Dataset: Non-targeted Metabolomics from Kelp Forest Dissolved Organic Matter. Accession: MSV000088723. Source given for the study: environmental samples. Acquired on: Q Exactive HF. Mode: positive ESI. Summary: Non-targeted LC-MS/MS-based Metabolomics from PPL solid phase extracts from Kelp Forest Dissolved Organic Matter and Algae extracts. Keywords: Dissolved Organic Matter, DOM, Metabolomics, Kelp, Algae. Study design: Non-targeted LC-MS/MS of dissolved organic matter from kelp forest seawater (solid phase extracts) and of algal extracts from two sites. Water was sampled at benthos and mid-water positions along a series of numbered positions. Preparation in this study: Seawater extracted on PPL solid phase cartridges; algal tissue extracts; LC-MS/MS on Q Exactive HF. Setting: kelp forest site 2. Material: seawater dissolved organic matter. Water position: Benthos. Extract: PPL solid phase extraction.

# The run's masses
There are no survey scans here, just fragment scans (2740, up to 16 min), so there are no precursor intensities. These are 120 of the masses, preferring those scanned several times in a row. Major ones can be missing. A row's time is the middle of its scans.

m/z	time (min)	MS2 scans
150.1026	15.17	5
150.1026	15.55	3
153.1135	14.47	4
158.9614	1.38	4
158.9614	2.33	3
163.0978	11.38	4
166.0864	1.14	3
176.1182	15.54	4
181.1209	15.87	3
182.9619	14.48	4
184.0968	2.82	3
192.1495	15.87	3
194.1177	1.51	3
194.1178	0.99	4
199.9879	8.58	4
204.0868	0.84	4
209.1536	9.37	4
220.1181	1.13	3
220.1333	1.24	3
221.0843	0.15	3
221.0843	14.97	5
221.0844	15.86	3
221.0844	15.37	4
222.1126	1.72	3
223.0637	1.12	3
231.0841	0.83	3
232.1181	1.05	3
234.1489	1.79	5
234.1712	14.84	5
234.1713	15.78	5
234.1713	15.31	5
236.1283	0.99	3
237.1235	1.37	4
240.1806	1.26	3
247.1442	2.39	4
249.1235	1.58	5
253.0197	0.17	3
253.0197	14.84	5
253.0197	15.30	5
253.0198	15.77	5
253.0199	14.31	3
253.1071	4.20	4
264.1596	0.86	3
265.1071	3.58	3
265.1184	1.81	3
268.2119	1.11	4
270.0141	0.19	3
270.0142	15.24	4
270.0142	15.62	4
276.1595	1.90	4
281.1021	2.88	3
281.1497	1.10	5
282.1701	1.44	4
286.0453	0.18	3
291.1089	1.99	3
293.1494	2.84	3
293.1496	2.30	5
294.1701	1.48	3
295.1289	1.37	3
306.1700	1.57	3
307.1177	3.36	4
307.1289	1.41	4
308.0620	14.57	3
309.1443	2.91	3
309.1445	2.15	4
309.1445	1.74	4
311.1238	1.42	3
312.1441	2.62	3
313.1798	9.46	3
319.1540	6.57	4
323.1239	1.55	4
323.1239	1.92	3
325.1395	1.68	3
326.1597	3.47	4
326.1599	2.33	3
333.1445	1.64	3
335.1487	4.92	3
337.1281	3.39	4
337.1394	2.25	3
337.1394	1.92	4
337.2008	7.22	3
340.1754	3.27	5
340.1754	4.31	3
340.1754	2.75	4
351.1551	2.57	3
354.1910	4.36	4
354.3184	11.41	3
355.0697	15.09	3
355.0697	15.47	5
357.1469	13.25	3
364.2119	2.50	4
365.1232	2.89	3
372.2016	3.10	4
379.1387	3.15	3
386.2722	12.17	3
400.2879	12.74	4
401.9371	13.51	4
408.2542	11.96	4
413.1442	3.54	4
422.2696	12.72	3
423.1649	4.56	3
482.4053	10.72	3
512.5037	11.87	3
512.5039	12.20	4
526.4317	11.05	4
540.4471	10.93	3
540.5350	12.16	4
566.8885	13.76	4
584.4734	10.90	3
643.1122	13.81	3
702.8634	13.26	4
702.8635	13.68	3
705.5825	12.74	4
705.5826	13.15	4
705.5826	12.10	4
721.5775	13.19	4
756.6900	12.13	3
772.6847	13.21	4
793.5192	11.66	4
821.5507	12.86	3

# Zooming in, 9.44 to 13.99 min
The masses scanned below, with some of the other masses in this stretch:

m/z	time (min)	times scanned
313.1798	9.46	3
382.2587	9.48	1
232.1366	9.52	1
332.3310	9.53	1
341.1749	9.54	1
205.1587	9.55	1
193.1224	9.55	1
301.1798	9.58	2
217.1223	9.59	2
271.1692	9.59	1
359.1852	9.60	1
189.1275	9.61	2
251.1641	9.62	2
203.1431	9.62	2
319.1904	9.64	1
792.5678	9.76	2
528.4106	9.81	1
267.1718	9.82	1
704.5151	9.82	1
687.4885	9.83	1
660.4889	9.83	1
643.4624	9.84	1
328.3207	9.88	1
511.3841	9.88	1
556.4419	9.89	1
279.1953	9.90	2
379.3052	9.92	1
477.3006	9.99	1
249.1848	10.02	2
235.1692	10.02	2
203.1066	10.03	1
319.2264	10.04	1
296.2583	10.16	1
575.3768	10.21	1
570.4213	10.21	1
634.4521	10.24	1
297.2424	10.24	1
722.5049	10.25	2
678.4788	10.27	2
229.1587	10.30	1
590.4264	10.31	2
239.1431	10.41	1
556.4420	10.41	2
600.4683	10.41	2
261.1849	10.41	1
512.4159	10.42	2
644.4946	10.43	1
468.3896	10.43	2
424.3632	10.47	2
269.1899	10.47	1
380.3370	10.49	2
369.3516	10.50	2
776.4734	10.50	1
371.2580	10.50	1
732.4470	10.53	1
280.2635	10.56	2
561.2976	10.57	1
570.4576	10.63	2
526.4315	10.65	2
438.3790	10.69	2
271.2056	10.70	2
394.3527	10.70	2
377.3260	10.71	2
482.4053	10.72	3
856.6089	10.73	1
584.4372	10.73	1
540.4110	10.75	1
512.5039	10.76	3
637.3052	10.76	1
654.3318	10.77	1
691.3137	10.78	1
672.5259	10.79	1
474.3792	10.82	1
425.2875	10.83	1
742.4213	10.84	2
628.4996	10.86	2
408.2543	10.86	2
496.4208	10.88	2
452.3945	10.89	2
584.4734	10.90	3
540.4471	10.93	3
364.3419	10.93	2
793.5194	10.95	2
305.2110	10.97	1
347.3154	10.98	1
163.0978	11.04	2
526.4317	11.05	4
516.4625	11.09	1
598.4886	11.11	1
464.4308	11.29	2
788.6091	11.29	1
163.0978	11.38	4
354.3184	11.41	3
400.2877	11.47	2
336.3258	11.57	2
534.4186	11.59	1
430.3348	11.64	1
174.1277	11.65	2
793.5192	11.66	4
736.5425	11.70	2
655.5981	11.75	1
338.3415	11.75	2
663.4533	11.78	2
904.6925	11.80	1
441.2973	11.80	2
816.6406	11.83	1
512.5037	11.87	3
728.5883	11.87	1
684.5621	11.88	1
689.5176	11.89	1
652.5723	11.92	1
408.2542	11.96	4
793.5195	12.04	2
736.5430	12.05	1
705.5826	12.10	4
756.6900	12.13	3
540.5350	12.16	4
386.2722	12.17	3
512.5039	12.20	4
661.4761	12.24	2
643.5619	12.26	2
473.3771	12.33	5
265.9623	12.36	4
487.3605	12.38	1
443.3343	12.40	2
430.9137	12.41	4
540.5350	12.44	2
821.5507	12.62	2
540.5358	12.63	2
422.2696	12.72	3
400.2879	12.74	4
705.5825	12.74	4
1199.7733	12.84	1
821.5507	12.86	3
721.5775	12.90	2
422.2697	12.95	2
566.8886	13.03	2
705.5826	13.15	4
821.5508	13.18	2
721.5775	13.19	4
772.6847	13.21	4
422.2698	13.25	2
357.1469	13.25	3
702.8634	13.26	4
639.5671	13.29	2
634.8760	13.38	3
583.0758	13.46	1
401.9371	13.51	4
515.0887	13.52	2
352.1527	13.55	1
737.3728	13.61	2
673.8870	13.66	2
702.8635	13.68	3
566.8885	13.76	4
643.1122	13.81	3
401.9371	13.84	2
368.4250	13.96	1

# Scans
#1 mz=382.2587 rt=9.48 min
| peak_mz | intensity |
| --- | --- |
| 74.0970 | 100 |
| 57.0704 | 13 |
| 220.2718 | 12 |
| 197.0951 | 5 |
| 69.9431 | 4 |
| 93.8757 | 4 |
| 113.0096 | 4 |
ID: Composition C21H36NO5+; not identified further. (p = 0.96).
Peaks: m/z 57.0704 C4H9+ | m/z 74.0970 C4H12N+
Chance of each structure for C21H32O5 [M+NH4]+: CC(C)=CCC(O)C1(O)C(O)=C(C(=O)CC(C)C)C(=O)C1CC=C(C)C: 16% | not listed: 84%

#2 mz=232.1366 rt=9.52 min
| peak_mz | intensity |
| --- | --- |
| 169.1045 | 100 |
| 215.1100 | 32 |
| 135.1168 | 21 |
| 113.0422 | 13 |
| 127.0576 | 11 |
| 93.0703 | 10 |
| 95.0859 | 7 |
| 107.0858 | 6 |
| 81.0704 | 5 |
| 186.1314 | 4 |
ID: Composition C11H22NO2S+; not identified further. (p = 0.99).
Peaks: m/z 81.0704 C6H9+ | m/z 93.0703 C7H9+ | m/z 95.0859 C7H11+ | m/z 107.0858 C8H11+ | m/z 113.0422 C6H9S+ | m/z 127.0576 C7H11S+ | m/z 135.1168 C10H15+ | m/z 169.1045 C10H17S+ (loss of CH5NO2) | m/z 186.1314 C10H20NS+ (loss of CH2O2) | m/z 215.1100 C11H19O2S+ (loss of NH3)

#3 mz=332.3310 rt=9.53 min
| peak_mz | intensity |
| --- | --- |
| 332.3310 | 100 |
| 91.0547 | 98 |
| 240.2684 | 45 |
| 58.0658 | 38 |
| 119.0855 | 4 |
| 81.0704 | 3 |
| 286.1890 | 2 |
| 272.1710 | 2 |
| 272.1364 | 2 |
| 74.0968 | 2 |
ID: [M]+ of C23H42N: Benzyl-dimethyl-tetradecylammonium, CCCCCCCCCCCCCC[N+](C)(C)Cc1ccccc1, or an isomer much like it. (p = 0.96).
Peaks: m/z 58.0658 C3H8N+ | m/z 91.0547 C7H7+ | m/z 240.2684 C16H34N+ (loss of C7H8) | m/z 332.3310 C23H42N+ precursor

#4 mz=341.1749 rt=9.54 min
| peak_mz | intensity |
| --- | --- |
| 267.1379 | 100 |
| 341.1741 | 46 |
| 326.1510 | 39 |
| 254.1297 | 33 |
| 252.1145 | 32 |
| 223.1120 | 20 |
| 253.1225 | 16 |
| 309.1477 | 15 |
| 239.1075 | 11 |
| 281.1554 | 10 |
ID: Composition C21H25O4+; not identified further. (p = 0.99).
Peaks: m/z 223.1120 C16H15O+ | m/z 239.1075 C16H15O2+ | m/z 252.1145 C17H16O2+• | m/z 253.1225 C17H17O2+ (loss of C4H8O2) | m/z 267.1379 C18H19O2+ (loss of C3H6O2) | m/z 341.1741 C21H25O4+ precursor

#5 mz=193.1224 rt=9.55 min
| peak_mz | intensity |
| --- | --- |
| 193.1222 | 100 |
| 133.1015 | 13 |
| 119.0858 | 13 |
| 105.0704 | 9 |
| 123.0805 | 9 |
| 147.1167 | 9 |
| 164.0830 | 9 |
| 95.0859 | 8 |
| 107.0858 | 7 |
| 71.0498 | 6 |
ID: Composition C12H17O2+; not identified further. (p = 1.00).
Peaks: m/z 71.0498 C4H7O+ | m/z 95.0859 C7H11+ (loss of C5H6O2) | m/z 105.0704 C8H9+ (loss of C4H8O2) | m/z 107.0858 C8H11+ (loss of C4H6O2) | m/z 119.0858 C9H11+ (loss of C3H6O2) | m/z 123.0805 C8H11O+ (loss of C4H6O) | m/z 133.1015 C10H13+ (loss of C2H4O2) | m/z 147.1167 C11H15+ (loss of CH2O2) | m/z 164.0830 C10H12O2+• | m/z 193.1222 C12H17O2+ precursor

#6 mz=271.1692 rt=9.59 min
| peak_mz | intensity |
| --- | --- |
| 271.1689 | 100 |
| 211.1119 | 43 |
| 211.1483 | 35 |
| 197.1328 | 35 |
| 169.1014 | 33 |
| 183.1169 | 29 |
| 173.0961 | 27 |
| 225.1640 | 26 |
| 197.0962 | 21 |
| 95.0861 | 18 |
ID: Composition C18H23O2+; not identified further. (p = 0.99).
Peaks: m/z 95.0861 C7H11+ | m/z 169.1014 C13H13+ | m/z 173.0961 C12H13O+ (loss of C6H10O) | m/z 183.1169 C14H15+ (loss of C4H8O2) | m/z 197.0962 C14H13O+ (loss of C4H10O) | m/z 197.1328 C15H17+ (loss of C3H6O2) | m/z 211.1119 C15H15O+ (loss of C3H8O) | m/z 211.1483 C16H19+ (loss of C2H4O2) | m/z 225.1640 C17H21+ (loss of CH2O2) | m/z 271.1689 C18H23O2+ precursor

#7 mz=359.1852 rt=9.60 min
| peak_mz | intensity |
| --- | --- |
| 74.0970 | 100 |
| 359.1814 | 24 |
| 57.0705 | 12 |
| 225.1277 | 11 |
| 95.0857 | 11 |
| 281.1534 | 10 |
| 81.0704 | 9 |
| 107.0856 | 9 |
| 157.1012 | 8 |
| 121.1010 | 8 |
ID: Composition C21H27O5+; not identified further. Some main peaks are unassigned, so the spectrum may be mixed.

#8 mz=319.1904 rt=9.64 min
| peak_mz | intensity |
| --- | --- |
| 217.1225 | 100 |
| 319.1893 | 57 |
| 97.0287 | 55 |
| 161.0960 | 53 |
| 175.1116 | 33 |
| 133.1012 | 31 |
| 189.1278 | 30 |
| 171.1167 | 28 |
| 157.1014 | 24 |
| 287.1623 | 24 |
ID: Composition C19H27O4+; not identified further. (p = 1.00).
Peaks: m/z 97.0287 C5H5O2+ | m/z 133.1012 C10H13+ | m/z 157.1014 C12H13+ | m/z 161.0960 C11H13O+ | m/z 171.1167 C13H15+ | m/z 175.1116 C12H15O+ | m/z 189.1278 C13H17O+ | m/z 217.1225 C14H17O2+ | m/z 319.1893 C19H27O4+ precursor

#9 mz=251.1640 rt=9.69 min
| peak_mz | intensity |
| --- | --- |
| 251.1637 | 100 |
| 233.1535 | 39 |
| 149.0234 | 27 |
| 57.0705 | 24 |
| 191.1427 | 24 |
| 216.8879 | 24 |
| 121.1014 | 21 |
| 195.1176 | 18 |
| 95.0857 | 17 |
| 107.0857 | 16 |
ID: C15H23O3+; most likely C15H22O3 as [M+H]+. No structure assigned. (p = 0.83).
Peaks: m/z 57.0705 C4H9+ | m/z 95.0857 C7H11+ | m/z 107.0857 C8H11+ | m/z 121.1014 C9H13+ | m/z 191.1427 C13H19O+ (loss of C2H4O2) | m/z 233.1535 C15H21O2+ (loss of H2O) | m/z 251.1637 C15H23O3+ precursor

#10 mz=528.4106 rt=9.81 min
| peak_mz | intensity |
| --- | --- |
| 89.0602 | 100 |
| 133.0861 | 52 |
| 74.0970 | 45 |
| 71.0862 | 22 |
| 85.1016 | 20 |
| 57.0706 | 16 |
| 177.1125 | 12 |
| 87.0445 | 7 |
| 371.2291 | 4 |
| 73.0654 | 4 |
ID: Composition C26H58NO9+; not identified further. (p = 1.00).
Peaks: m/z 57.0706 C4H9+ | m/z 71.0862 C5H11+ | m/z 85.1016 C6H13+ | m/z 87.0445 C4H7O2+ | m/z 89.0602 C4H9O2+ | m/z 133.0861 C6H13O3+ | m/z 177.1125 C8H17O4+ | m/z 371.2291 C16H35O9+

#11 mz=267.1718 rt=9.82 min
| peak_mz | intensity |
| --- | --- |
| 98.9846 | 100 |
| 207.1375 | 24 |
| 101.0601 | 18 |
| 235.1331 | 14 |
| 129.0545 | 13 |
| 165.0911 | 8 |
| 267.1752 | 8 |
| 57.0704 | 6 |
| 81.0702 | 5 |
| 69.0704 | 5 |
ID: C12H28O4P+; most likely C12H27O4P as [M+H]+. No structure assigned. (p = 0.95).
Peaks: m/z 57.0704 C4H9+ | m/z 69.0704 C5H9+ | m/z 81.0702 C6H9+ | m/z 98.9846 H4O4P+ | m/z 267.1752 C12H28O4P+ precursor

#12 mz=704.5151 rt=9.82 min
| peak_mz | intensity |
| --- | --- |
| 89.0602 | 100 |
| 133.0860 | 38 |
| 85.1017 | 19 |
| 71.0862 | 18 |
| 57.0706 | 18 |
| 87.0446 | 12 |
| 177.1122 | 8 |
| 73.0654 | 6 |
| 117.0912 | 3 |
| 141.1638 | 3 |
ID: [M+NH4]+ of C34H70O13; a weak lead is CCCCCCCCCCOCCOCCOCCOCCOCCOCCOCCOCCOCCOCCOCCOCCO or something close to it. (p = 0.58).
Peaks: m/z 57.0706 C4H9+ | m/z 71.0862 C5H11+ | m/z 73.0654 C4H9O+ | m/z 85.1017 C6H13+ | m/z 87.0446 C4H7O2+ | m/z 89.0602 C4H9O2+ | m/z 133.0860 C6H13O3+ | m/z 177.1122 C8H17O4+

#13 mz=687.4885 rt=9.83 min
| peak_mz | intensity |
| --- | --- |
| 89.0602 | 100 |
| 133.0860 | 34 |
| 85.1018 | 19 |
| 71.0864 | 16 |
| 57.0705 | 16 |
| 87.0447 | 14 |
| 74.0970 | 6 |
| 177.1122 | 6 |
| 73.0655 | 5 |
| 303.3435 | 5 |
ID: Appears at about the same time as scan 12, and the two masses fit one molecule, C34H70O13, as [M+NH4]+ there and [M+H]+ here. So this ion is probably C34H71O13+.
Peaks: m/z 57.0705 C4H9+ | m/z 71.0864 C5H11+ | m/z 73.0655 C4H9O+ | m/z 85.1018 C6H13+ | m/z 87.0447 C4H7O2+ | m/z 89.0602 C4H9O2+ | m/z 133.0860 C6H13O3+ | m/z 177.1122 C8H17O4+
Chance of each structure for C34H70O13 [M+H]+: CCCCCCCCCCOCCOCCOCCOCCOCCOCCOCCOCCOCCOCCOCCOCCO: 48% | not listed: 52%

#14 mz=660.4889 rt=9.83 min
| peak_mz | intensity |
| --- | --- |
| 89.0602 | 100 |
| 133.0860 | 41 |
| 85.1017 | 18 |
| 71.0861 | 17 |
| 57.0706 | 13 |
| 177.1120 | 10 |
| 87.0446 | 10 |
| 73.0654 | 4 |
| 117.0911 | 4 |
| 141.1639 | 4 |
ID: [M+NH4]+ of C32H66O12; a weak lead is CCCCCCCCCCOCCOCCOCCOCCOCCOCCOCCOCCOCCOCCOCCO or something close to it. (p = 0.61). Likely class: Organooxygen compounds.
Peaks: m/z 57.0706 C4H9+ | m/z 71.0861 C5H11+ | m/z 73.0654 C4H9O+ | m/z 85.1017 C6H13+ | m/z 87.0446 C4H7O2+ | m/z 89.0602 C4H9O2+ | m/z 133.0860 C6H13O3+ | m/z 177.1120 C8H17O4+

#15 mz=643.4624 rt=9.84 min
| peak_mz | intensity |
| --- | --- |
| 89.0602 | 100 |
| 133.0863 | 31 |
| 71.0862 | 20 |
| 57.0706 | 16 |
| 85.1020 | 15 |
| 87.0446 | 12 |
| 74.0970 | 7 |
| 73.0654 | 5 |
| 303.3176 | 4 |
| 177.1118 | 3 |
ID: Elutes with scan 14, and together they fit one molecule, C32H66O12, as [M+NH4]+ there and [M+H]+ here. That would make the ion C32H67O12+.
Peaks: m/z 57.0706 C4H9+ | m/z 71.0862 C5H11+ | m/z 73.0654 C4H9O+ | m/z 85.1020 C6H13+ | m/z 87.0446 C4H7O2+ | m/z 89.0602 C4H9O2+ | m/z 133.0863 C6H13O3+

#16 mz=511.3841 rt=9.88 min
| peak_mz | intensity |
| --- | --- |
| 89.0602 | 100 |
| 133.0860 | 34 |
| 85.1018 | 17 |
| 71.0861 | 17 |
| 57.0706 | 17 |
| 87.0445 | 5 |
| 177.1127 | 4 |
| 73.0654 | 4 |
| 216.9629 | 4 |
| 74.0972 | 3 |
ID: [M+H]+ of C26H54O9; a weak lead is CCCCCCCCCCOCCOCCOCCOCCOCCOCCOCCOCCO or something close to it. (p = 0.62).
Peaks: m/z 57.0706 C4H9+ | m/z 71.0861 C5H11+ | m/z 73.0654 C4H9O+ | m/z 85.1018 C6H13+ | m/z 87.0445 C4H7O2+ | m/z 89.0602 C4H9O2+ | m/z 133.0860 C6H13O3+ | m/z 177.1127 C8H17O4+

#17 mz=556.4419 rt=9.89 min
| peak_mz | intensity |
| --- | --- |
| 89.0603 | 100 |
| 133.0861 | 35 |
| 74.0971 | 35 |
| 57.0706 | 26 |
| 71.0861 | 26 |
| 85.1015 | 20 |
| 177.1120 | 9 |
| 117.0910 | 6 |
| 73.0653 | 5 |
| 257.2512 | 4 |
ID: Composition C28H62NO9+; not identified further. (p = 1.00). Likely class: Organooxygen compounds.
Peaks: m/z 57.0706 C4H9+ | m/z 71.0861 C5H11+ | m/z 73.0653 C4H9O+ | m/z 85.1015 C6H13+ | m/z 89.0603 C4H9O2+ | m/z 117.0910 C6H13O2+ | m/z 133.0861 C6H13O3+ | m/z 177.1120 C8H17O4+

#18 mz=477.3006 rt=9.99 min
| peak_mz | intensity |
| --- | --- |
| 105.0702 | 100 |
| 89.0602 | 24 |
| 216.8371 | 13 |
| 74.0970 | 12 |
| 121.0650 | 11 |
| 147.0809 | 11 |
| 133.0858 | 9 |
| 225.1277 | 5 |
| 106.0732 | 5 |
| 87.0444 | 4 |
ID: Small ions: 133.0858 C6H13O3+, 121.0650 C8H9O+, 105.0702 C8H9+, 89.0602 C4H9O2+, 74.0970 C4H12N+. Often a marker: 89.0602 (polyethylene glycol unit); isomers are possible. No formula scored well. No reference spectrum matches.

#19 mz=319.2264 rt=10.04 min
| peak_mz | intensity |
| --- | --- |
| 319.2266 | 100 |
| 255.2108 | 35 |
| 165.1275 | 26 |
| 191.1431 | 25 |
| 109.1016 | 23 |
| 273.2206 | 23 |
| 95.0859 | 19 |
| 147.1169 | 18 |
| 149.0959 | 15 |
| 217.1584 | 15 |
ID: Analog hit: 7-hydroxy-1,4a-dimethyl-9-oxo-7-propan-2-yl-2,3,4,4b,5,6,10,10a-octahydrophenanthrene-1-carboxylic acid | CC(C)C1(O)C=C2C(=O)CC3C(C)(C(=O)O)CCCC3(C)C2CC1 | [M+H-H2O]+ | delta +2.0157 | +H2. Ion formula C20H31O3+. The formula is firmer than the structure.
Peaks: m/z 95.0859 C7H11+ | m/z 109.1016 C8H13+ | m/z 147.1169 C11H15+ | m/z 149.0959 C10H13O+ | m/z 165.1275 C11H17O+ | m/z 191.1431 C13H19O+ | m/z 217.1584 C15H21O+ | m/z 255.2108 C19H27+ (loss of CH2O2 + H2O) | m/z 319.2266 C20H31O3+ precursor

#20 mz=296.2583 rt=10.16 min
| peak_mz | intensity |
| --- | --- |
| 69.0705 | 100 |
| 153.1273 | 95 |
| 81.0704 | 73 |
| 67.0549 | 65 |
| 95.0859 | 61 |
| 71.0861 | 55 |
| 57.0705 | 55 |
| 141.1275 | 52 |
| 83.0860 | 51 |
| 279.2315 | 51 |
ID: Composition C18H34NO2+; not identified further. (p = 0.99).
Peaks: m/z 57.0705 C4H9+ | m/z 67.0549 C5H7+ | m/z 69.0705 C5H9+ | m/z 71.0861 C5H11+ | m/z 81.0704 C6H9+ | m/z 83.0860 C6H11+ | m/z 95.0859 C7H11+ | m/z 141.1275 C9H17O+ | m/z 153.1273 C10H17O+

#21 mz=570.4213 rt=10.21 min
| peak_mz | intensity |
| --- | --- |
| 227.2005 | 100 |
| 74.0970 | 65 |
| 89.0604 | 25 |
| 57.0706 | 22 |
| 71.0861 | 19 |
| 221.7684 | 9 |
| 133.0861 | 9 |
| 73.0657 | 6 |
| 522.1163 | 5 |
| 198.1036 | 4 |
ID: Composition C28H60NO10+; not identified further. (p = 0.99).
Peaks: m/z 57.0706 C4H9+ | m/z 71.0861 C5H11+ | m/z 73.0657 C4H9O+ | m/z 89.0604 C4H9O2+ | m/z 133.0861 C6H13O3+ | m/z 227.2005 C14H27O2+

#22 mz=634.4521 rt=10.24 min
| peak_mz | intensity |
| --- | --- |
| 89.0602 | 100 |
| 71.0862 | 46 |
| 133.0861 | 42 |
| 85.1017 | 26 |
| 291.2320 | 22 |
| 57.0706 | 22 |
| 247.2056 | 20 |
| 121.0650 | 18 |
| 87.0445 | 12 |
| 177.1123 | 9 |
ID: Composition C33H64NO10+; not identified further. (p = 1.00).
Peaks: m/z 57.0706 C4H9+ | m/z 71.0862 C5H11+ | m/z 85.1017 C6H13+ | m/z 87.0445 C4H7O2+ | m/z 89.0602 C4H9O2+ | m/z 121.0650 C8H9O+ | m/z 133.0861 C6H13O3+ | m/z 177.1123 C8H17O4+ | m/z 247.2056 C17H27O+ | m/z 291.2320 C19H31O2+

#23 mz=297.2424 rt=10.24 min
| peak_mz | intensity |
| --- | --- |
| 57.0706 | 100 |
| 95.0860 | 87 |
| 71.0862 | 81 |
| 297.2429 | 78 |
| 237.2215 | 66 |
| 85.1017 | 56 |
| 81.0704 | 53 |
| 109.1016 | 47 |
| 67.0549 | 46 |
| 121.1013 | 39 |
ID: Composition C18H33O3+; not identified further. (p = 1.00).
Peaks: m/z 57.0706 C4H9+ | m/z 67.0549 C5H7+ | m/z 71.0862 C5H11+ | m/z 81.0704 C6H9+ | m/z 85.1017 C6H13+ | m/z 95.0860 C7H11+ | m/z 109.1016 C8H13+ | m/z 121.1013 C9H13+ | m/z 237.2215 C16H29O+ (loss of C2H4O2) | m/z 297.2429 C18H33O3+ precursor

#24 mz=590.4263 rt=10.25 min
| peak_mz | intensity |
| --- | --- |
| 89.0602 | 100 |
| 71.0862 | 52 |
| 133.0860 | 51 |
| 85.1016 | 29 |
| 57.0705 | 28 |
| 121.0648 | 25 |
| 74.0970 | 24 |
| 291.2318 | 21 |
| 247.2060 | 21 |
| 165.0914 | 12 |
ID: Composition C31H60NO9+; not identified further. (p = 1.00). Likely class: Phenol ethers.
Peaks: m/z 57.0705 C4H9+ | m/z 71.0862 C5H11+ | m/z 85.1016 C6H13+ | m/z 121.0648 C8H9O+ | m/z 165.0914 C10H13O2+ | m/z 247.2060 C17H27O+ | m/z 291.2318 C19H31O2+

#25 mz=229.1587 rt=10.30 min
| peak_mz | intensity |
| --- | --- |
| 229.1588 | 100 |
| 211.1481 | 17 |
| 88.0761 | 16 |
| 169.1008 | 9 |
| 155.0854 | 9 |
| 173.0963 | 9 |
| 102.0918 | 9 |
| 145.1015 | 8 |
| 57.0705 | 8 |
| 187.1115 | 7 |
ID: Composition C16H21O+; not identified further. (p = 1.00).
Peaks: m/z 57.0705 C4H9+ | m/z 145.1015 C11H13+ (loss of C5H8O) | m/z 155.0854 C12H11+ (loss of C4H10O) | m/z 169.1008 C13H13+ (loss of C3H8O) | m/z 173.0963 C12H13O+ (loss of C4H8) | m/z 187.1115 C13H15O+ (loss of C3H6) | m/z 211.1481 C16H19+ (loss of H2O) | m/z 229.1588 C16H21O+ precursor

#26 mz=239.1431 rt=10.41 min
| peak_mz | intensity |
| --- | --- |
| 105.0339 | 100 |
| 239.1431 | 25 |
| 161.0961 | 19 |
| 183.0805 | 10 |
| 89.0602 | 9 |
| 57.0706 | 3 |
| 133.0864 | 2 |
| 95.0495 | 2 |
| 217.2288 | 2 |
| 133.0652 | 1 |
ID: Composition C17H19O+; not identified further. (p = 1.00).
Peaks: m/z 105.0339 C7H5O+ | m/z 161.0961 C11H13O+ (loss of C6H6) | m/z 183.0805 C13H11O+ (loss of C4H8) | m/z 239.1431 C17H19O+ precursor

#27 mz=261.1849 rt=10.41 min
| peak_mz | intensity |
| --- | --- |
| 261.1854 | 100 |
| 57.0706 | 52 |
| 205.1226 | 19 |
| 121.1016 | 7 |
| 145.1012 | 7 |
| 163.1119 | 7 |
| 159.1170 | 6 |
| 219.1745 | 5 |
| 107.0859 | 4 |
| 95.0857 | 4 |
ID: Composition C17H25O2+; not identified further. (p = 0.99).
Peaks: m/z 57.0706 C4H9+ | m/z 95.0857 C7H11+ | m/z 107.0859 C8H11+ | m/z 121.1016 C9H13+ | m/z 145.1012 C11H13+ | m/z 159.1170 C12H15+ | m/z 163.1119 C11H15O+ (loss of C6H10O) | m/z 205.1226 C13H17O2+ (loss of C4H8) | m/z 219.1745 C15H23O+ (loss of C2H2O) | m/z 261.1854 C17H25O2+ precursor

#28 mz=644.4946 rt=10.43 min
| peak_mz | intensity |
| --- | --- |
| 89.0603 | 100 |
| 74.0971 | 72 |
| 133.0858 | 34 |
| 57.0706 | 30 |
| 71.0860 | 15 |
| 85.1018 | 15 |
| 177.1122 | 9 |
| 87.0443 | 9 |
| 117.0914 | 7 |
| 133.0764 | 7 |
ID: Composition C32H70NO11+; not identified further. (p = 0.99). Likely class: Organooxygen compounds.
Peaks: m/z 57.0706 C4H9+ | m/z 71.0860 C5H11+ | m/z 85.1018 C6H13+ | m/z 87.0443 C4H7O2+ | m/z 89.0603 C4H9O2+ | m/z 117.0914 C6H13O2+ | m/z 133.0858 C6H13O3+ | m/z 177.1122 C8H17O4+

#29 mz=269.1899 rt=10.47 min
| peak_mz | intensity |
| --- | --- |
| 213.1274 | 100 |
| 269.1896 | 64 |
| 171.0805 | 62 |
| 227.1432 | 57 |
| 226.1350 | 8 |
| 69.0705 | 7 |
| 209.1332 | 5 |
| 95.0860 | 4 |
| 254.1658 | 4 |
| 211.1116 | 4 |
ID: Composition C19H25O+; not identified further. (p = 1.00).
Peaks: m/z 69.0705 C5H9+ | m/z 95.0860 C7H11+ | m/z 171.0805 C12H11O+ (loss of C7H14) | m/z 209.1332 C16H17+ (loss of C3H8O) | m/z 213.1274 C15H17O+ (loss of C4H8) | m/z 227.1432 C16H19O+ (loss of C3H6) | m/z 269.1896 C19H25O+ precursor

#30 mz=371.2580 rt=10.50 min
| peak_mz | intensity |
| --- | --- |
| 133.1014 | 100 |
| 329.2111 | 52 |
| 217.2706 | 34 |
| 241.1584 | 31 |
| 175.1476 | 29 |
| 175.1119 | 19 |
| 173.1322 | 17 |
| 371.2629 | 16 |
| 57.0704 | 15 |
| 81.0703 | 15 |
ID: Composition C24H35O3+; not identified further. (p = 0.95).
Peaks: m/z 57.0704 C4H9+ | m/z 81.0703 C6H9+ | m/z 133.1014 C10H13+ | m/z 173.1322 C13H17+ | m/z 175.1119 C12H15O+ | m/z 175.1476 C13H19+ | m/z 241.1584 C17H21O+ | m/z 329.2111 C21H29O3+ (loss of C3H6) | m/z 371.2629 C24H35O3+ precursor

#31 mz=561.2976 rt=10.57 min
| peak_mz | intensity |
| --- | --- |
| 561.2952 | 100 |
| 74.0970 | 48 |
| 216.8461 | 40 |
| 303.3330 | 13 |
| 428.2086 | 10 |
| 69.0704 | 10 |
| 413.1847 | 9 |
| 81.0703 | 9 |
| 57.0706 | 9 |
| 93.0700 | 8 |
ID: Small ions: 93.0700 C7H9+, 81.0703 C6H9+, 74.0970 C4H12N+, 69.0704 C5H9+. No formula scored well. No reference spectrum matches.

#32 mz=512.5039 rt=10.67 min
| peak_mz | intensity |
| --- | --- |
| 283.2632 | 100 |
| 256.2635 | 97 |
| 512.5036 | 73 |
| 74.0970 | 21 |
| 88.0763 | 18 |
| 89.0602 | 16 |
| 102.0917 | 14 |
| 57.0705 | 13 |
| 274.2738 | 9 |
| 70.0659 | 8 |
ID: Composition C32H66NO3+; not identified further. (p = 0.99).
Peaks: m/z 57.0705 C4H9+ | m/z 70.0659 C4H8N+ | m/z 74.0970 C4H12N+ | m/z 88.0763 C4H10NO+ | m/z 102.0917 C5H12NO+ | m/z 256.2635 C16H34NO+ | m/z 274.2738 C16H36NO2+ | m/z 283.2632 C18H35O2+ | m/z 512.5036 C32H66NO3+ precursor

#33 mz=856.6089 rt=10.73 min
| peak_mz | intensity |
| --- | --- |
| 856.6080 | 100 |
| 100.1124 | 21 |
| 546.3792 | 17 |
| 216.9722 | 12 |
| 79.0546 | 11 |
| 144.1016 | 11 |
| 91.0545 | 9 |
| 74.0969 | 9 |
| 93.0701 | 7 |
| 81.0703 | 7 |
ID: DGTS or DGTA betaine lipid; DGTS 44:12; C54H81NO7; [M+H]+.
Peaks: m/z 74.0969 C4H12N+ | m/z 79.0546 C6H7+ | m/z 81.0703 C6H9+ | m/z 91.0545 C7H7+ | m/z 93.0701 C7H9+ | m/z 100.1124 C6H14N+ | m/z 144.1016 C7H14NO2+ | m/z 546.3792 C32H52NO6+ | m/z 856.6080 C54H82NO7+ precursor

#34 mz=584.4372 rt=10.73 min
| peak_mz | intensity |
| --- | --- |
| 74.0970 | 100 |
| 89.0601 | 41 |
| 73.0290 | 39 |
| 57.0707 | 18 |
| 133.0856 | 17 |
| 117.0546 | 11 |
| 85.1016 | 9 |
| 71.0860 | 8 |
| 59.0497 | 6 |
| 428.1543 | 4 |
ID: Composition C29H62NO10+; not identified further. (p = 0.97).
Peaks: m/z 57.0707 C4H9+ | m/z 59.0497 C3H7O+ | m/z 71.0860 C5H11+ | m/z 73.0290 C3H5O2+ | m/z 85.1016 C6H13+ | m/z 89.0601 C4H9O2+ | m/z 117.0546 C5H9O3+ | m/z 133.0856 C6H13O3+

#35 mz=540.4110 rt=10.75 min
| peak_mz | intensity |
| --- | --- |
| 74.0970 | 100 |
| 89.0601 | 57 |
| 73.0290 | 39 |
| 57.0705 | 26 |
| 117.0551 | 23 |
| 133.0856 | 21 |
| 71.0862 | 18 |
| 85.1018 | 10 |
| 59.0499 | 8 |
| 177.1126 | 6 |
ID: Composition C27H58NO9+; not identified further. (p = 0.91).
Peaks: m/z 57.0705 C4H9+ | m/z 59.0499 C3H7O+ | m/z 71.0862 C5H11+ | m/z 73.0290 C3H5O2+ | m/z 85.1018 C6H13+ | m/z 89.0601 C4H9O2+ | m/z 117.0551 C5H9O3+ | m/z 133.0856 C6H13O3+ | m/z 177.1126 C8H17O4+

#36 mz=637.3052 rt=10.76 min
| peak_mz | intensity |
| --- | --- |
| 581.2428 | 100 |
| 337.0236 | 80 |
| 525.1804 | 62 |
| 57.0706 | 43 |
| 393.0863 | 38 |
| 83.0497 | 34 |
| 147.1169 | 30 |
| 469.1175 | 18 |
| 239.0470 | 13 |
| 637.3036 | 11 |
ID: Ion formula probably C33H51O8P2+. (p = 0.66).
Peaks: m/z 57.0706 C4H9+ | m/z 83.0497 C5H7O+ | m/z 147.1169 C11H15+ | m/z 239.0470 C11H12O4P+ | m/z 337.0236 C11H15O8P2+ | m/z 393.0863 C15H23O8P2+ | m/z 469.1175 C21H27O8P2+ | m/z 525.1804 C25H35O8P2+ | m/z 581.2428 C29H43O8P2+ (loss of C4H8) | m/z 637.3036 C33H51O8P2+ precursor
Chance of each structure for C33H50O8P2 [M+H]+: CC(C)(C)c1ccc(OP2(=O)OCC3(CO2)COP(=O)(Oc2ccc(C(C)(C)C)cc2C(C)(C)C)OC3)c(C(C)(C)C)c1: 49% | not listed: 51%

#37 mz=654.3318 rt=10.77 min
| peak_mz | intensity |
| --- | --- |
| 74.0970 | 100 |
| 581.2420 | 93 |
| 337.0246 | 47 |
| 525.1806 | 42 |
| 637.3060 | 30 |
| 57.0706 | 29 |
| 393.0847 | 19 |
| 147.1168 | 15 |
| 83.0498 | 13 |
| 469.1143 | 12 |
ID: Ion formula probably C33H54NO8P2+. This scan alone may not settle the call. (p = 0.76).
Peaks: m/z 57.0706 C4H9+ | m/z 83.0498 C5H7O+ | m/z 147.1168 C11H15+ | m/z 337.0246 C11H15O8P2+ | m/z 525.1806 C25H35O8P2+ | m/z 637.3060 C33H51O8P2+ (loss of NH3)

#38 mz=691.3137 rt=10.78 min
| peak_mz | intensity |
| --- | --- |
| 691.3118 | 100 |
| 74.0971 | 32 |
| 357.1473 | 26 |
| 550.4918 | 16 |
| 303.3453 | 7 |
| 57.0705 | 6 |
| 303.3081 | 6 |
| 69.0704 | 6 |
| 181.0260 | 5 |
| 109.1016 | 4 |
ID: Ion formula probably C34H54NaO9P2+. This ion alone may not settle the call.

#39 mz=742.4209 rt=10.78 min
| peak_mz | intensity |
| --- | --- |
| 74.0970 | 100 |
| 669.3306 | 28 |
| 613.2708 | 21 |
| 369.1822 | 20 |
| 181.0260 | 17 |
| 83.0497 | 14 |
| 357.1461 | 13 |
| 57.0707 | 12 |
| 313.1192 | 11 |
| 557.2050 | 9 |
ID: Small ions: 83.0497 C5H7O+, 74.0970 C4H12N+. No formula scored well. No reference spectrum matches.

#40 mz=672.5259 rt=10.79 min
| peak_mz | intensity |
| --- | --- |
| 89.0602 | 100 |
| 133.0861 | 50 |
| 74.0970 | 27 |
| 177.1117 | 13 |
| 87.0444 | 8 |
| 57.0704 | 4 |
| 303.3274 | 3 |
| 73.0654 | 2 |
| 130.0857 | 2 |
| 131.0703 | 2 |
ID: Ion formula probably C34H74NO11+. (p = 0.87).
Peaks: m/z 87.0444 C4H7O2+ | m/z 89.0602 C4H9O2+ | m/z 133.0861 C6H13O3+ | m/z 177.1117 C8H17O4+

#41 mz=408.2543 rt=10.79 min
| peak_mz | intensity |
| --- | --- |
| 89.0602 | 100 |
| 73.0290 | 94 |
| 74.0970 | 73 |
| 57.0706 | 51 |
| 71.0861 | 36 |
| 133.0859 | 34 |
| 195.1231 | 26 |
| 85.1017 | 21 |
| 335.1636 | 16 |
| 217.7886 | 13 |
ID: Small ions: 133.0859 C6H13O3+, 89.0602 C4H9O2+, 85.1017 C6H13+, 74.0970 C4H12N+, 73.0290 C3H5O2+, 71.0861 C5H11+. Often a marker: 133.0859 (polyethylene glycol unit), 89.0602 (polyethylene glycol unit); isomers are possible. No formula scored well. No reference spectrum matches.

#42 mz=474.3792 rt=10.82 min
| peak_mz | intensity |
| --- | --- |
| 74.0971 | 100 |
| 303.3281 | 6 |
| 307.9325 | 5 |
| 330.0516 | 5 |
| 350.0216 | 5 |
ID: Small ions: 74.0971 C4H12N+. Ranked ion formulas (unconfirmed): C26H52NO6+, score 0.41. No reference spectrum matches.

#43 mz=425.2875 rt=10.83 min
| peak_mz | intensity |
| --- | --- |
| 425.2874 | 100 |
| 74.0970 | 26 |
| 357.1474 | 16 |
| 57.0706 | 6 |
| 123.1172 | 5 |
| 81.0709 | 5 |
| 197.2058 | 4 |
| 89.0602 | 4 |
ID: Composition C22H42NaO6+; not identified further. This ion alone may not settle the call.

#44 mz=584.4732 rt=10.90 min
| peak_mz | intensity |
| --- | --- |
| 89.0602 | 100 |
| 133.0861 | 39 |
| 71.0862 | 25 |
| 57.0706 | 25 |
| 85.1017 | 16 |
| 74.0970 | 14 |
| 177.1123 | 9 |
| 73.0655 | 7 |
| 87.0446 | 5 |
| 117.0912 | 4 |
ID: Composition C30H66NO9+; not identified further. (p = 1.00).
Peaks: m/z 57.0706 C4H9+ | m/z 71.0862 C5H11+ | m/z 73.0655 C4H9O+ | m/z 85.1017 C6H13+ | m/z 87.0446 C4H7O2+ | m/z 89.0602 C4H9O2+ | m/z 133.0861 C6H13O3+ | m/z 177.1123 C8H17O4+

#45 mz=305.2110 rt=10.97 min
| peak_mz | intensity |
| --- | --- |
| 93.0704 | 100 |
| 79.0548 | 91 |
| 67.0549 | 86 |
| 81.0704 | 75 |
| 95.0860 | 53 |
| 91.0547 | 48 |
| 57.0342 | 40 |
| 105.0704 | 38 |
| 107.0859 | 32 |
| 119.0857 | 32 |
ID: Composition C19H29O3+; not identified further. (p = 1.00).
Peaks: m/z 57.0342 C3H5O+ | m/z 67.0549 C5H7+ | m/z 79.0548 C6H7+ | m/z 81.0704 C6H9+ | m/z 91.0547 C7H7+ | m/z 93.0704 C7H9+ | m/z 95.0860 C7H11+ | m/z 105.0704 C8H9+ | m/z 107.0859 C8H11+ | m/z 119.0857 C9H11+

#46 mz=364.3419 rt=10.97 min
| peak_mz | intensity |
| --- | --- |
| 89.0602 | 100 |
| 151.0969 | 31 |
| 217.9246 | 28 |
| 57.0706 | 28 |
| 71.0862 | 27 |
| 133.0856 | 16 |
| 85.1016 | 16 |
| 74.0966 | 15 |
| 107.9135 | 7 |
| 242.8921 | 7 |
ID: Composition C20H46NO4+; not identified further. This ion alone may not settle the call. (p = 0.96).
Peaks: m/z 57.0706 C4H9+ | m/z 71.0862 C5H11+ | m/z 85.1016 C6H13+ | m/z 151.0969 C6H15O4+

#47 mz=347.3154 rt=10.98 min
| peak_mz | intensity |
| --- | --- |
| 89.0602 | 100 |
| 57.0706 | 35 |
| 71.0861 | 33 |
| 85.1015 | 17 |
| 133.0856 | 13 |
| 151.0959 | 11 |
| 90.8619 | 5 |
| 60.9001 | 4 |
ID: Likely 2-[2-(2-tetradecoxyethoxy)ethoxy]ethanol, CCCCCCCCCCCCCCOCCOCCOCCO or a close isomer (C20H42O4, [M+H]+). (p = 0.71). Likely class: Organooxygen compounds.
Peaks: m/z 57.0706 C4H9+ | m/z 71.0861 C5H11+ | m/z 85.1015 C6H13+ | m/z 151.0959 C6H15O4+

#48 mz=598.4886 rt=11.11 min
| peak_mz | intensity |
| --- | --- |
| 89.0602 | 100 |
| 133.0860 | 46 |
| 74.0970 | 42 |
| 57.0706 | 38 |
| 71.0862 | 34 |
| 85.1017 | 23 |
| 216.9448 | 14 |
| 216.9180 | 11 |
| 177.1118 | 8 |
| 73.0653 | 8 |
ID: Composition C31H68NO9+; not identified further. (p = 1.00).
Peaks: m/z 57.0706 C4H9+ | m/z 71.0862 C5H11+ | m/z 73.0653 C4H9O+ | m/z 85.1017 C6H13+

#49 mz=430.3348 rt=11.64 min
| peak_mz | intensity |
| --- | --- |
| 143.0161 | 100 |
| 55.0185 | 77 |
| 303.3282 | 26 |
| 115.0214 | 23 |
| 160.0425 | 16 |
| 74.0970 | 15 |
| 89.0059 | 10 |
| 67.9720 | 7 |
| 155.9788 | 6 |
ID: Ranked ion formulas (unconfirmed): C24H48NO3S+, score 0.84. If right, neutral C24H47NO3S, [M+H]+. If C24H48NO3S+: assigned ions: 160.0425 C6H10NO2S+, 143.0161 C6H7O2S+, 115.0214 C5H7OS+, 89.0059 C3H5OS+, 74.0970 C4H12N+, 55.0185 C3H3O+. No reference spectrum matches.

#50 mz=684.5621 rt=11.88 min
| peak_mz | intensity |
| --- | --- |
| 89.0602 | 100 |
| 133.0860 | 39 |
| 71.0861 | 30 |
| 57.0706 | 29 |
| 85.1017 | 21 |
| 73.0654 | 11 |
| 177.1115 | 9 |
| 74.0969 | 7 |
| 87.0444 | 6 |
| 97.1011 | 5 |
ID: [M+NH4]+ of C36H74O10; a weak lead is CCCCCCCCCCCCCCCCCCOCCOCCOCCOCCOCCOCCOCCOCCOCCO or something close to it. (p = 0.54).
Peaks: m/z 57.0706 C4H9+ | m/z 71.0861 C5H11+ | m/z 73.0654 C4H9O+ | m/z 85.1017 C6H13+ | m/z 87.0444 C4H7O2+ | m/z 97.1011 C7H13+

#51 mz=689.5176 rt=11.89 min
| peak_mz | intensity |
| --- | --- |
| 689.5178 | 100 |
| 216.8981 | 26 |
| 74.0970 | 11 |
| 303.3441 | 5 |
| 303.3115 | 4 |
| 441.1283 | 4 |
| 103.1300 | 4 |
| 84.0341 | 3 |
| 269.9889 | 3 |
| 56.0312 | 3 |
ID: Appears at about the same time as scan 50, and the two masses fit one molecule, C36H74O10, as [M+NH4]+ there and [M+Na]+ here. So this ion is probably C36H74NaO10+.

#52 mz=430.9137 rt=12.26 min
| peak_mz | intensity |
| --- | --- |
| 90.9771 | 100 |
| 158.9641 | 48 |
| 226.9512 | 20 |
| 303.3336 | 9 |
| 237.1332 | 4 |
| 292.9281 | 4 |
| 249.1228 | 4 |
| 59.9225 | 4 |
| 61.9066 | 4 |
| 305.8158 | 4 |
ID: Reads as salt cluster ion. (p = 0.84)

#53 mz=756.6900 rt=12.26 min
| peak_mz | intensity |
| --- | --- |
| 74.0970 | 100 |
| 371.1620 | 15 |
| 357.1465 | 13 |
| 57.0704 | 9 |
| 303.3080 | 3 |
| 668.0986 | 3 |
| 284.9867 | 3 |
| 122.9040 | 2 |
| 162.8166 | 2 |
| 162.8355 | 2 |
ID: Small ions: 74.0970 C4H12N+, 57.0704 C4H9+. Ranked ion formulas (unconfirmed): C46H94NO4S+, score 0.09. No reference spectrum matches.

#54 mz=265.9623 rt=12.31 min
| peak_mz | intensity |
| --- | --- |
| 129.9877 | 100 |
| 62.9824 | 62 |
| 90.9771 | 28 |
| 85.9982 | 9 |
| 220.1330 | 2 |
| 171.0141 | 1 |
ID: Reads as inorganic or metal-containing ion. (p = 0.80)

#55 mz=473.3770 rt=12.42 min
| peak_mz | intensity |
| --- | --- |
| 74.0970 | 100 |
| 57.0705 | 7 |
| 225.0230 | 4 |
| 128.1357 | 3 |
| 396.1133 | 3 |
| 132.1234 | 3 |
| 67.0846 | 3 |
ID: Small ions: 74.0970 C4H12N+. Ranked ion formulas (unconfirmed): C26H53N2O3S+, score 0.20. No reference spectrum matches.

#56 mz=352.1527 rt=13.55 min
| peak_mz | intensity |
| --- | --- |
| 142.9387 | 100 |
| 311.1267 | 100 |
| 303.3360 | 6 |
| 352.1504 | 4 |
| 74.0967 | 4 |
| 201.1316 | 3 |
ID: Ranked ion formulas (unconfirmed): C15H31NO2PS2+, score 0.12. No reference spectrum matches.

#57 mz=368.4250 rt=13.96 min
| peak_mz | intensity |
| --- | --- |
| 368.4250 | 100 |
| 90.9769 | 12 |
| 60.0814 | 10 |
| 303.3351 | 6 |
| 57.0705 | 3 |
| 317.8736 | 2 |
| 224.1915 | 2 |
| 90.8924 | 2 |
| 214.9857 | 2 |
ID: Small ions: 60.0814 C3H10N+, 57.0705 C4H9+. No formula scored well. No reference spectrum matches.

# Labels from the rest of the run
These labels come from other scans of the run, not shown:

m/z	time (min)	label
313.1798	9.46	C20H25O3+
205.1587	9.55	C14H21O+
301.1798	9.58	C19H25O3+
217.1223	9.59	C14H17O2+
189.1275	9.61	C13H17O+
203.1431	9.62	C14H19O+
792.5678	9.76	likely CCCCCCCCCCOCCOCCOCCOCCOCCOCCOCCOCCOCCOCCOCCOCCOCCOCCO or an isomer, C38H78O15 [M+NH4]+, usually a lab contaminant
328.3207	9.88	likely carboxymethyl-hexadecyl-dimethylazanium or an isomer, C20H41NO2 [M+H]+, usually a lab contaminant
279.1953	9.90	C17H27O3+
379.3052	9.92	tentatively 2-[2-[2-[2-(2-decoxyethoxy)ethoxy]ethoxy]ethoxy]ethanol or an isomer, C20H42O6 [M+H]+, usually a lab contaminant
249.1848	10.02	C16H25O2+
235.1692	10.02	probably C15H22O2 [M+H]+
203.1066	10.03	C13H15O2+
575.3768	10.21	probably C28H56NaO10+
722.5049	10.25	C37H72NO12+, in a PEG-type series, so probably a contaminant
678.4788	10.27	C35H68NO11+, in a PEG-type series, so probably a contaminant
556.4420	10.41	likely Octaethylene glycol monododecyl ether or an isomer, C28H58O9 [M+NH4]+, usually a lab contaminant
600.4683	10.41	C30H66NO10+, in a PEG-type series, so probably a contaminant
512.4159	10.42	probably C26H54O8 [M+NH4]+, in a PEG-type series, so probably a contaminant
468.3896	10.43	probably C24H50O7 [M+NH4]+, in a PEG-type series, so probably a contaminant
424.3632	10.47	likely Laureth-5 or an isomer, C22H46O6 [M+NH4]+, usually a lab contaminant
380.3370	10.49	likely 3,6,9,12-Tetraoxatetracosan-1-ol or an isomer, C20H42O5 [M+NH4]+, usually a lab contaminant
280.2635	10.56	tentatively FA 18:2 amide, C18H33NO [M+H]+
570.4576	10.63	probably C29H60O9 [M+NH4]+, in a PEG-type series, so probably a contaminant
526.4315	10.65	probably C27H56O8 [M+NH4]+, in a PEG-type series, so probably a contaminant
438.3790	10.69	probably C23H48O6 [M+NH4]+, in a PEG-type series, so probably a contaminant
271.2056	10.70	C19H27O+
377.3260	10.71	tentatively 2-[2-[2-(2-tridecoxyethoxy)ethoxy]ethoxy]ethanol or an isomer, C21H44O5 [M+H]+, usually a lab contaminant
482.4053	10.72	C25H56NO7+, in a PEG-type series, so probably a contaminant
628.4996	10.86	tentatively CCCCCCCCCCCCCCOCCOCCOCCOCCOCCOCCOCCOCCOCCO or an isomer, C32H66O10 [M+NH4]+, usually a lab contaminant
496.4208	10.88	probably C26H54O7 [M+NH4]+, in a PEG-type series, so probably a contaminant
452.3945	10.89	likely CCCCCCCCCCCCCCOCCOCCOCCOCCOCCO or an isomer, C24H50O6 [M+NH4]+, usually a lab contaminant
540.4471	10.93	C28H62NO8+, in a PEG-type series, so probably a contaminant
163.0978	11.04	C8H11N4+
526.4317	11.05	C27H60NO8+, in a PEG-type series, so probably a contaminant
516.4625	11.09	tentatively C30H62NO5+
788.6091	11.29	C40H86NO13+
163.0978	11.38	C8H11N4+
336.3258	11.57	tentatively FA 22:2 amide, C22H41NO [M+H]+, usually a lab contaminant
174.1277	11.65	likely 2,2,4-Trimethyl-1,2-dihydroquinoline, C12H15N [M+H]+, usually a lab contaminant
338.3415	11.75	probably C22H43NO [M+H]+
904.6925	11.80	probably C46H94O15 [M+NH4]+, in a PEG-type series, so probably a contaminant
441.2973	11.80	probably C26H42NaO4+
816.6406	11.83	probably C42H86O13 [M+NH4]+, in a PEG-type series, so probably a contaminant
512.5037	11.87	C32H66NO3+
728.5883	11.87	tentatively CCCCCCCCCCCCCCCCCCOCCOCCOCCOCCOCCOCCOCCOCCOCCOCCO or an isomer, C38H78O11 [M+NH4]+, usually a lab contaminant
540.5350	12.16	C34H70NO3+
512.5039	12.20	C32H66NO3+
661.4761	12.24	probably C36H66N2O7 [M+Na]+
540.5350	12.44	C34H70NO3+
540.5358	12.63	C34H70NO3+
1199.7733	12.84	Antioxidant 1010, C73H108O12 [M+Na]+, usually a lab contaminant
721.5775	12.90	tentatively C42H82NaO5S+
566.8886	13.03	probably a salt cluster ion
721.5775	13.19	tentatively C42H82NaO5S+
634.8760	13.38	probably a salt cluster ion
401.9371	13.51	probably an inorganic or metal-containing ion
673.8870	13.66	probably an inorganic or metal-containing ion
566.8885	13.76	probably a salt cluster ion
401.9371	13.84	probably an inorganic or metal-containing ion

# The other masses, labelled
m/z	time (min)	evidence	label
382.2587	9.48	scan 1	C21H36NO5+
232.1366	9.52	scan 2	C11H22NO2S+
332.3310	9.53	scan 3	Benzyl-dimethyl-tetradecylammonium or an isomer, C23H42N [M]+, usually a lab contaminant
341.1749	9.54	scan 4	C21H25O4+
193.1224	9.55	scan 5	C12H17O2+
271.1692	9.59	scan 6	C18H23O2+
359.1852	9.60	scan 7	probably C21H27O5+ (the spectrum may be mixed)
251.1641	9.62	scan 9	probably C15H22O3 [M+H]+
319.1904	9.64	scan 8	C19H27O4+
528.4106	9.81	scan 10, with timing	probably [M+NH4]+ of the molecule that gives 511.3841 (tentatively CCCCCCCCCCOCCOCCOCCOCCOCCOCCOCCOCCO or an isomer), usually a lab contaminant
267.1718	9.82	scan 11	probably C12H27O4P [M+H]+
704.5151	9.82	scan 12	tentatively CCCCCCCCCCOCCOCCOCCOCCOCCOCCOCCOCCOCCOCCOCCOCCO or an isomer, C34H70O13 [M+NH4]+, usually a lab contaminant
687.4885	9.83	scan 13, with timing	probably [M+H]+ of the molecule that gives 704.5151 (C34H70O13), usually a lab contaminant
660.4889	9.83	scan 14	tentatively CCCCCCCCCCOCCOCCOCCOCCOCCOCCOCCOCCOCCOCCOCCO or an isomer, C32H66O12 [M+NH4]+, usually a lab contaminant
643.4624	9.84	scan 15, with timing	probably [M+H]+ of the molecule that gives 660.4889 (tentatively CCCCCCCCCCOCCOCCOCCOCCOCCOCCOCCOCCOCCOCCOCCO or an isomer), usually a lab contaminant
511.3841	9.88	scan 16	tentatively CCCCCCCCCCOCCOCCOCCOCCOCCOCCOCCOCCO or an isomer, C26H54O9 [M+H]+, usually a lab contaminant
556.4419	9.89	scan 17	C28H62NO9+, in a PEG-type series, so probably a contaminant
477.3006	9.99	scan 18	unlabelled
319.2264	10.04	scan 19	C20H31O3+
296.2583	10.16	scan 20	C18H34NO2+
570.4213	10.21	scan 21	C28H60NO10+
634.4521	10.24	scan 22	C33H64NO10+, in a PEG-type series, so probably a contaminant
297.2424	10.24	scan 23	C18H33O3+
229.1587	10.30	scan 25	C16H21O+
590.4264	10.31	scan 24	C31H60NO9+, in a PEG-type series, so probably a contaminant
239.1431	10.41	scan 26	C17H19O+
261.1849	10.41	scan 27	C17H25O2+
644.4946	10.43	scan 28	C32H70NO11+, in a PEG-type series, so probably a contaminant
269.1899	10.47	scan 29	C19H25O+
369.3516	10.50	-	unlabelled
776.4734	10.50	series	likely a PEG-type polymer or detergent, one of a series 44.026 Da apart in neutral mass
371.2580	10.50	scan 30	C24H35O3+
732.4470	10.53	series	likely a PEG-type polymer or detergent, one of a series 44.026 Da apart in neutral mass
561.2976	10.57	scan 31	unlabelled
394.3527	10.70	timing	probably [M+NH4]+ of the molecule that gives 377.3260 (C21H44O5), usually a lab contaminant
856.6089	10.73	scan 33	DGTS 44:12, C54H81NO7 [M+H]+
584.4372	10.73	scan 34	C29H62NO10+
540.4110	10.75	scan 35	C27H58NO9+
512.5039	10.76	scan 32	C32H66NO3+
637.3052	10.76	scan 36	tentatively C33H51O8P2+
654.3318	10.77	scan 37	tentatively C33H54NO8P2+
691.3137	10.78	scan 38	tentatively C34H54NaO9P2+
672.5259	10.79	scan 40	tentatively C34H74NO11+, in a PEG-type series, so probably a contaminant
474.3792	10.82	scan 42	unlabelled
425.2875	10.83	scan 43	probably C22H42NaO6+
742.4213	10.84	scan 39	unlabelled
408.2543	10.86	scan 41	unlabelled
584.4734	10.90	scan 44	C30H66NO9+, in a PEG-type series, so probably a contaminant
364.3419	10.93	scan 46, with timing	probably [M+NH4]+ of the molecule that gives 347.3154 (likely 2-[2-(2-tetradecoxyethoxy)ethoxy]ethanol or an isomer), usually a lab contaminant
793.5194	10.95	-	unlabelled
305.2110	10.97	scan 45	C19H29O3+
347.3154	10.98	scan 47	likely 2-[2-(2-tetradecoxyethoxy)ethoxy]ethanol or an isomer, C20H42O4 [M+H]+, usually a lab contaminant
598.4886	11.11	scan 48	C31H68NO9+, in a PEG-type series, so probably a contaminant
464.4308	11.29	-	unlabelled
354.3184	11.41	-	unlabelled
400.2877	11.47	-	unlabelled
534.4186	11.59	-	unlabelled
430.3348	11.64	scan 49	unlabelled
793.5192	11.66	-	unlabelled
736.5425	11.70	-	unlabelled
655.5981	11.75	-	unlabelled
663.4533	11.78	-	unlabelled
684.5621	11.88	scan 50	tentatively CCCCCCCCCCCCCCCCCCOCCOCCOCCOCCOCCOCCOCCOCCOCCO or an isomer, C36H74O10 [M+NH4]+, usually a lab contaminant
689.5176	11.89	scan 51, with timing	probably [M+Na]+ of the molecule that gives 684.5621 (C36H74O10), usually a lab contaminant
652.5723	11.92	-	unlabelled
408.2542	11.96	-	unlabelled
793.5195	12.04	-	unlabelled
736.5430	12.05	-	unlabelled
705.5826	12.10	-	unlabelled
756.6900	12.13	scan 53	unlabelled
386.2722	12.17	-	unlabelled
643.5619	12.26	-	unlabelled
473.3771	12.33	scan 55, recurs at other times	unlabelled (perhaps background, or a peak's tail)
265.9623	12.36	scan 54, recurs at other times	probably an inorganic or metal-containing ion (perhaps background, or a peak's tail)
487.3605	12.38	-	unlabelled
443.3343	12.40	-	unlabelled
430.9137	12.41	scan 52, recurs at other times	probably a salt cluster ion (perhaps background, or a peak's tail)
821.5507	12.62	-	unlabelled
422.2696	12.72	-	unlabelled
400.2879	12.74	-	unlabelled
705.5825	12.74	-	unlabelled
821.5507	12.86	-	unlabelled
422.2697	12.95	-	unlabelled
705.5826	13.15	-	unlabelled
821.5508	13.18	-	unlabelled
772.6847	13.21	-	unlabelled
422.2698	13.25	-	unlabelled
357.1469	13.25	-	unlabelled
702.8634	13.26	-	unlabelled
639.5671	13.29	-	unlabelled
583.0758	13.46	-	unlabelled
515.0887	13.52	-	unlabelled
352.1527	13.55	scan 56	unlabelled
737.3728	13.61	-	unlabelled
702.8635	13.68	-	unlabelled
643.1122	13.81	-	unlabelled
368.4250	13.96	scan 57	unlabelled

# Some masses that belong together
- At 9.82 min, 2 masses probably come from one molecule, tentatively CCCCCCCCCCOCCOCCOCCOCCOCCOCCOCCOCCOCCOCCOCCOCCO or an isomer (C34H70O13), usually a lab contaminant: 704.5151 [M+NH4]+ and 687.4885 [M+H]+.
- At 9.83 min, 2 masses probably come from one molecule, tentatively CCCCCCCCCCOCCOCCOCCOCCOCCOCCOCCOCCOCCOCCOCCO or an isomer (C32H66O12), usually a lab contaminant: 660.4889 [M+NH4]+ and 643.4624 [M+H]+.
- At 9.88 min, 2 masses probably come from one molecule, tentatively CCCCCCCCCCOCCOCCOCCOCCOCCOCCOCCOCCO or an isomer (C26H54O9), usually a lab contaminant: 511.3841 [M+H]+ and 528.4106 [M+NH4]+.
- At 10.71 min, 2 masses probably come from one molecule, tentatively 2-[2-[2-(2-tridecoxyethoxy)ethoxy]ethoxy]ethanol or an isomer (C21H44O5), usually a lab contaminant: 377.3260 [M+H]+ and 394.3527 [M+NH4]+.
- At 10.98 min, 2 masses probably come from one molecule, likely 2-[2-(2-tetradecoxyethoxy)ethoxy]ethanol or an isomer (C20H42O4), usually a lab contaminant: 347.3154 [M+H]+ and 364.3419 [M+NH4]+.
- At 11.88 min, 2 masses probably come from one molecule, tentatively CCCCCCCCCCCCCCCCCCOCCOCCOCCOCCOCCOCCOCCOCCOCCO or an isomer (C36H74O10), usually a lab contaminant: 684.5621 [M+NH4]+ and 689.5176 [M+Na]+.